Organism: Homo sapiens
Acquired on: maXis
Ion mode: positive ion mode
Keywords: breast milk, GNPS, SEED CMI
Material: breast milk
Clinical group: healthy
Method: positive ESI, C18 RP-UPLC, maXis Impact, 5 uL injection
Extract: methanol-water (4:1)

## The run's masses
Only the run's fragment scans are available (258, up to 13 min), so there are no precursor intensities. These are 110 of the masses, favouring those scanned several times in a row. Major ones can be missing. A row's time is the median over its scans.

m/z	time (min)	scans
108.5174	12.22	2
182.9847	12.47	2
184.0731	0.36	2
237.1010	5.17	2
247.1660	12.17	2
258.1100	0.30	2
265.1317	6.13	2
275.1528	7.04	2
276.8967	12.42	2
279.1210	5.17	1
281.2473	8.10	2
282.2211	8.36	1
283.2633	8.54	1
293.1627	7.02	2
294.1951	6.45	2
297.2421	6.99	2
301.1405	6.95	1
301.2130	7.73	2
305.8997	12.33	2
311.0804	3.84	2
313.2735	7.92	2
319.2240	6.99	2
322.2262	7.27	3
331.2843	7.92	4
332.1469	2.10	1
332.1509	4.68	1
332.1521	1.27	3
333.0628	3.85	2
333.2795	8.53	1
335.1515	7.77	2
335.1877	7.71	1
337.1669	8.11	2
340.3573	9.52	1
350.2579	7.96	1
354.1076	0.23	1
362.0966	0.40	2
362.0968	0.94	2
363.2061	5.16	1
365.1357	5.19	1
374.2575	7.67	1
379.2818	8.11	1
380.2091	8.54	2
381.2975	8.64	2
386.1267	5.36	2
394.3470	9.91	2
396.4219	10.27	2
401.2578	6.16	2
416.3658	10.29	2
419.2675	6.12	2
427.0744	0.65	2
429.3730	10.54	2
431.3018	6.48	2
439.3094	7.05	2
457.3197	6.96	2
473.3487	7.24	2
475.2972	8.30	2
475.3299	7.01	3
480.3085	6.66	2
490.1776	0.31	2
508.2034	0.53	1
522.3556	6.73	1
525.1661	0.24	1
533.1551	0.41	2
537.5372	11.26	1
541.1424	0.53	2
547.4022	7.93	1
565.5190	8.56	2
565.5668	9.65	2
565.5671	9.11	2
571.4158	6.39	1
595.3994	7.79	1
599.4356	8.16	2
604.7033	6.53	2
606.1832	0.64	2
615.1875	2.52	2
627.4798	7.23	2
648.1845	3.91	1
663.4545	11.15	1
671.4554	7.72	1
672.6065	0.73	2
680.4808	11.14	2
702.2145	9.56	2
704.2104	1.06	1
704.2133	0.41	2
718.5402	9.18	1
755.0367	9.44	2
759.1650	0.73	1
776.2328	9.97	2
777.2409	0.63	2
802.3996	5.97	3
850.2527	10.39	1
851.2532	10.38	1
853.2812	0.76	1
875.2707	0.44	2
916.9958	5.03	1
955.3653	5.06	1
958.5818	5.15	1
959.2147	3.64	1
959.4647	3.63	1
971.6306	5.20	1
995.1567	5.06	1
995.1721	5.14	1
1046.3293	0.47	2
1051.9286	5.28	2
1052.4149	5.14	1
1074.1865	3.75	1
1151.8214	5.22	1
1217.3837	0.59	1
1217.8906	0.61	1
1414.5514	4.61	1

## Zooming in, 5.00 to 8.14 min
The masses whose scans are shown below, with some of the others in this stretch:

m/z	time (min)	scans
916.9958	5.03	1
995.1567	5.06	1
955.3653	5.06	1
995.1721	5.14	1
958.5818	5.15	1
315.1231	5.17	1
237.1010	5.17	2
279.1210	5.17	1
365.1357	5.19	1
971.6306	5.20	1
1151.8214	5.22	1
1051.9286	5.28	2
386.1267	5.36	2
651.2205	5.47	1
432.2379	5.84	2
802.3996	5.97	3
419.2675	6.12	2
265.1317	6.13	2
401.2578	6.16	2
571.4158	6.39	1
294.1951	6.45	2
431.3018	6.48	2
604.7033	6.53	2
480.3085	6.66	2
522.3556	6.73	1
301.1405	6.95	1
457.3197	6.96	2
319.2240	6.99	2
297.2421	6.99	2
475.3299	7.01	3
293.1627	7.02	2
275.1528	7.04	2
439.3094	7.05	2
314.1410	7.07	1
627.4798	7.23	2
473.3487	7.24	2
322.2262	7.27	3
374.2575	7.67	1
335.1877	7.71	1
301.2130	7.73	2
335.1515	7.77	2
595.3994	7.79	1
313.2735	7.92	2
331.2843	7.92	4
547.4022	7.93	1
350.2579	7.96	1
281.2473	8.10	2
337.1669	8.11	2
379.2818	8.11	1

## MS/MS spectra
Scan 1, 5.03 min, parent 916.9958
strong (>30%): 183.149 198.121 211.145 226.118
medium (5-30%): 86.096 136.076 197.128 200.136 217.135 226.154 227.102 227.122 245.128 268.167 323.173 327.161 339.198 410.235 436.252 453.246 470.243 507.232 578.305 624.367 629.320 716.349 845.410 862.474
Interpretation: By mass alone: 136.076 C8H10NO+, 86.096 C5H12N+. Often a marker: 86.096 (leucine or isoleucine immonium); isomers are possible. Formula: undetermined. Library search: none.

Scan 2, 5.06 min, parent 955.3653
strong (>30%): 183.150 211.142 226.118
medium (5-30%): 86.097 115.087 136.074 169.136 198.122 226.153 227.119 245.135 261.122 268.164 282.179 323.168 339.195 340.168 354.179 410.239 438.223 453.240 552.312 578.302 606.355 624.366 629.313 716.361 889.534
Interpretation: By mass alone: 115.087 C5H11N2O+, 86.097 C5H12N+. Often a marker: 86.097 (leucine or isoleucine immonium); isomers are possible. Formula: undetermined. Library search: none.

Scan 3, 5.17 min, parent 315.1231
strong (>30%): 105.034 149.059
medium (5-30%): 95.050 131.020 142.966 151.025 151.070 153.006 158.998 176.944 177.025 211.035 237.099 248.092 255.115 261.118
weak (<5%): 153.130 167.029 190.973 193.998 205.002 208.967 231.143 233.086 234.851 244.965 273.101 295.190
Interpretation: Tentatively Diethylene glycol dibenzoate, O=C(OCCOCCOC(=O)c1ccccc1)c1ccccc1 (C18H18O5, [M+H]+).
Chance of each structure for C18H18O5 [M+H]+: Diethylene glycol dibenzoate, O=C(OCCOCCOC(=O)c1ccccc1)c1ccccc1 52%; not listed 48%
Fragment ions: 105.034 = C7H5O+; 149.059 = C9H9O2+

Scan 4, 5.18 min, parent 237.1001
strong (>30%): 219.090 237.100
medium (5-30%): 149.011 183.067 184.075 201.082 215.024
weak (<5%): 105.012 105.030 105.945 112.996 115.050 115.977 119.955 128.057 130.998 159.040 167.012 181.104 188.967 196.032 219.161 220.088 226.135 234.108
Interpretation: Precursor loses H2O to 219.090. By mass alone: 115.050 C4H7N2O2+. Formula: undetermined. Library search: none.

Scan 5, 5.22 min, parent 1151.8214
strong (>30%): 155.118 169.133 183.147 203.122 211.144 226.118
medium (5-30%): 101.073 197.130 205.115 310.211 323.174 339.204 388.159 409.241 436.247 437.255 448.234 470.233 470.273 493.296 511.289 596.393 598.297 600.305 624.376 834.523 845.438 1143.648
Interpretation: By mass alone: 155.118 C8H15N2O+. Formula: undetermined. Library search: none.

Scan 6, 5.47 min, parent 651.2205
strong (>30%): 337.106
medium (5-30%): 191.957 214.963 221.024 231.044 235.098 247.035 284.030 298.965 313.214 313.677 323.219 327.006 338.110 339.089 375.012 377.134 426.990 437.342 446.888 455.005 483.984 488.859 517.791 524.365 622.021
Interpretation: Tentative composition C36H36NaO10+.
Fragment ions: 247.035 = C14H8NaO3+; 377.134 = C21H22NaO5+

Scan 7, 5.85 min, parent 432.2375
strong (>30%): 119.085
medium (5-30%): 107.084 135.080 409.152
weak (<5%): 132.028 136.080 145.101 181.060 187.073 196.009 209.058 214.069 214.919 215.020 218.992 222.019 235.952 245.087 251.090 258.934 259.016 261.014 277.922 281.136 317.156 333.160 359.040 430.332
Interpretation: Composition C24H34NO6+; not identified further. A better scan would help confirm this.
Fragment ions: 119.085 = C9H11+; 135.080 = C9H11O+

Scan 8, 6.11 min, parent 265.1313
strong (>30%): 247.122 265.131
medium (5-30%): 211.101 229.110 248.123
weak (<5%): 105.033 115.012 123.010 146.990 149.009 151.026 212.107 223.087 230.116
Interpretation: Precursor loses H2O to 247.122, 2 H2O to 229.110, 3 H2O to 211.101. Ranked ion formulas (unconfirmed): C10H22N2O4P+, score 0.31; C11H22ClN2O3+, score 0.13. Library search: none.

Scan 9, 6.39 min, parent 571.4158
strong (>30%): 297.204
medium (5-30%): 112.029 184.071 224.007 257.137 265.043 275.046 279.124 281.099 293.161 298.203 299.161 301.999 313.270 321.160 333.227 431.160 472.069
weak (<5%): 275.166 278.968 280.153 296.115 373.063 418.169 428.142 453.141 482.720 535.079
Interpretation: Composition C30H60NaO8+; not identified further. A better scan would help confirm this.
Fragment ions: 257.137 = C13H21O5+; 297.204 = C15H30NaO4+; 333.227 = C17H33O6+

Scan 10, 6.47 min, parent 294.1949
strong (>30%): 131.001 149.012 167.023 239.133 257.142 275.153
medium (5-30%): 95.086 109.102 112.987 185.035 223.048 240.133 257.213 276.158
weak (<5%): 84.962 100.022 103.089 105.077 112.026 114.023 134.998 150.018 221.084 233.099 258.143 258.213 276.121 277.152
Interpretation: By mass alone: 109.102 C8H13+, 95.086 C7H11+. Formula: undetermined. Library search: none.

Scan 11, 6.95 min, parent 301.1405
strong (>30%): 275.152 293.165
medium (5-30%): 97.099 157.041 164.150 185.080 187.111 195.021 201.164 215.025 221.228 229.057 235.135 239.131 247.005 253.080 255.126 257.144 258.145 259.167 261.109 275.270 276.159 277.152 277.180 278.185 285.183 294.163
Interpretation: Composition C16H22NaO4+; not identified further. Another ion of the same compound would help confirm this. Some main peaks are unassigned, so the spectrum may be mixed.

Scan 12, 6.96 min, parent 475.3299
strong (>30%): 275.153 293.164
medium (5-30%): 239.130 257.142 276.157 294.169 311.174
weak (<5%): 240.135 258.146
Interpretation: Ranked ion formulas (unconfirmed): C24H48N2O5P+, score 0.12. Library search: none.

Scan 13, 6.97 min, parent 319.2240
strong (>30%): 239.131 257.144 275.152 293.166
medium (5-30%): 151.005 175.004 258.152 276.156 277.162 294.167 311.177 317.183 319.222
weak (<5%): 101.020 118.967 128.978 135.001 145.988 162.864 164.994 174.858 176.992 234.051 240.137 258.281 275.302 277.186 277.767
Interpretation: Composition C18H32NaO3+; not identified further. Another ion of the same compound would help confirm this. Some main peaks are unassigned, so the spectrum may be mixed.

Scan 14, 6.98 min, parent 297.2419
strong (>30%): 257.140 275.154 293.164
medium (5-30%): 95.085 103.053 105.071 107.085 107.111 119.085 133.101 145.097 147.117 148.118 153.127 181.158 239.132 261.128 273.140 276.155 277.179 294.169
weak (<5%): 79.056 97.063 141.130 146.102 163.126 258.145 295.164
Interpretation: Composition C18H33O3+; not identified further. A better scan would help confirm this. Some main peaks are unassigned, so the spectrum may be mixed.

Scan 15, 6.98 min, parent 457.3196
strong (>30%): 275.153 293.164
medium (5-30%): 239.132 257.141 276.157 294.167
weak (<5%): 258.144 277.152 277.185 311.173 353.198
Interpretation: Ranked ion formulas (unconfirmed): C24H46N2O4P+, score 0.34. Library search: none.

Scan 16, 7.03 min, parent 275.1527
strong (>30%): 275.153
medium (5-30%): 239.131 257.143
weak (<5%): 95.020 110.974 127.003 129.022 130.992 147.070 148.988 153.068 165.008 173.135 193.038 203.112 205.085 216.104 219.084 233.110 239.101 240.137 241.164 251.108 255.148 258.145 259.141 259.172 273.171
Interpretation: Precursor loses H2O to 257.143, 2 H2O to 239.131. Formula: undetermined. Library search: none.

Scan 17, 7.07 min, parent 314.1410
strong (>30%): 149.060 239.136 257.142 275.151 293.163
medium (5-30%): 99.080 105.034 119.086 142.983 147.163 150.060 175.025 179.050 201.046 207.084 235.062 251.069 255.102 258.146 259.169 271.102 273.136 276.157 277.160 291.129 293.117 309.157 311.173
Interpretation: By mass alone: 119.086 C9H11+, 99.080 C6H11O+. Formula: undetermined. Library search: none.

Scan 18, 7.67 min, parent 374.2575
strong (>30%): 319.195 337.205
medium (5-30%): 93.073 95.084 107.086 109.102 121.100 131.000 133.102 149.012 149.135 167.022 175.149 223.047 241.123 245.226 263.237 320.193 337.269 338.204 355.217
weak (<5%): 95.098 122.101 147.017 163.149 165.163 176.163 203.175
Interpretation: By mass alone: 133.102 C10H13+, 107.086 C8H11+. Formula: undetermined. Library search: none.

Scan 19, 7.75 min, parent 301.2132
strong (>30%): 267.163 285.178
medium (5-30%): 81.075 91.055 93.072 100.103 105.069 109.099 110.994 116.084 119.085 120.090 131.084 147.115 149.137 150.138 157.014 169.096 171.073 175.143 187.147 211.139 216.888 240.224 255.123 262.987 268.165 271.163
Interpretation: Tentative composition C18H30NaO2+. A better scan would help confirm this. Some main peaks are unassigned, so the spectrum may be mixed.

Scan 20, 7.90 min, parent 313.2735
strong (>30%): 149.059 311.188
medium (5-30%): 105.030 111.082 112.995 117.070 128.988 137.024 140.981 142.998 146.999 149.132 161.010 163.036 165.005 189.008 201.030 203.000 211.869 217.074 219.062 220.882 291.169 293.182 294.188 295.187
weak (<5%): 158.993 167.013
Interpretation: Composition C19H37O3+; not identified further. Another ion of the same compound would help confirm this. Some main peaks are unassigned, so the spectrum may be mixed.

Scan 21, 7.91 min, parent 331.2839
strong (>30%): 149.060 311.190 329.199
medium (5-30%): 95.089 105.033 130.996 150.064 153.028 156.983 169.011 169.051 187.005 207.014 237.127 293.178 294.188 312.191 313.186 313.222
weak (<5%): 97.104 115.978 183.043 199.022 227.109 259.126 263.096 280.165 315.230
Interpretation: Composition C19H39O4+; not identified further. A better scan would help confirm this. Some main peaks are unassigned, so the spectrum may be mixed.

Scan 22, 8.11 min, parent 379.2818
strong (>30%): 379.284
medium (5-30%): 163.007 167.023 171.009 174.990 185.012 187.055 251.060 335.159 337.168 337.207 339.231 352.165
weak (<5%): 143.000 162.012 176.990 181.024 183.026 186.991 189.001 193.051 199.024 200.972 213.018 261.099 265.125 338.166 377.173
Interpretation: Composition C21H40NaO4+; not identified further. Another ion of the same compound would help confirm this.

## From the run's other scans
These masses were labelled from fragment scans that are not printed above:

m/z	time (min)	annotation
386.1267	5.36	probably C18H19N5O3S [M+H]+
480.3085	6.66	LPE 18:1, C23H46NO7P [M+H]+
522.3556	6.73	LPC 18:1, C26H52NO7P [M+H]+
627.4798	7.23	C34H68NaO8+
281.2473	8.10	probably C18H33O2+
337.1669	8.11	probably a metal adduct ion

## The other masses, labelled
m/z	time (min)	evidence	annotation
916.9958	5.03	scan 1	unassigned
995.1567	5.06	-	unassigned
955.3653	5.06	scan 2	unassigned
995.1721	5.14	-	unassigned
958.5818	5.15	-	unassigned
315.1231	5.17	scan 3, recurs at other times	tentatively Diethylene glycol dibenzoate, C18H18O5 [M+H]+, usually a lab contaminant (perhaps background, or a peak's tail)
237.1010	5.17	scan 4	unassigned
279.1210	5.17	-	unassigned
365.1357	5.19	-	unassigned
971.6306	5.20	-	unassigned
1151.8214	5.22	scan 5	unassigned
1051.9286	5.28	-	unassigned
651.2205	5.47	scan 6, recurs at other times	tentatively C36H36NaO10+ (perhaps background, or a peak's tail)
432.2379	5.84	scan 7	probably C24H34NO6+
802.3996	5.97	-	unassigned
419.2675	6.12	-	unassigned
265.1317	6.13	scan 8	unassigned
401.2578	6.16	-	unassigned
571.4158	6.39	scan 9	probably C30H60NaO8+
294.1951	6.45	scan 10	unassigned
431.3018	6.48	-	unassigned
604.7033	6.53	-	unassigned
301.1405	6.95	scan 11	probably C16H22NaO4+ (the spectrum may be mixed)
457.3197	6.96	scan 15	unassigned
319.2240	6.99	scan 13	probably C18H32NaO3+ (the spectrum may be mixed)
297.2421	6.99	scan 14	probably C18H33O3+ (the spectrum may be mixed)
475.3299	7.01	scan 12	unassigned
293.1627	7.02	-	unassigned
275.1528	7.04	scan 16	unassigned
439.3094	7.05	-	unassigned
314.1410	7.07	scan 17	unassigned
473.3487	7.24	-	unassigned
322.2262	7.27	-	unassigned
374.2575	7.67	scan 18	unassigned
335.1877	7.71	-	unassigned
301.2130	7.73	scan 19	tentatively C18H30NaO2+ (the spectrum may be mixed)
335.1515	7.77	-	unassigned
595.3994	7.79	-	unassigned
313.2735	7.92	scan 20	probably C19H37O3+ (the spectrum may be mixed)
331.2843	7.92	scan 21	probably C19H39O4+ (the spectrum may be mixed)
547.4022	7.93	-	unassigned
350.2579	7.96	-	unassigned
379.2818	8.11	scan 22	probably C21H40NaO4+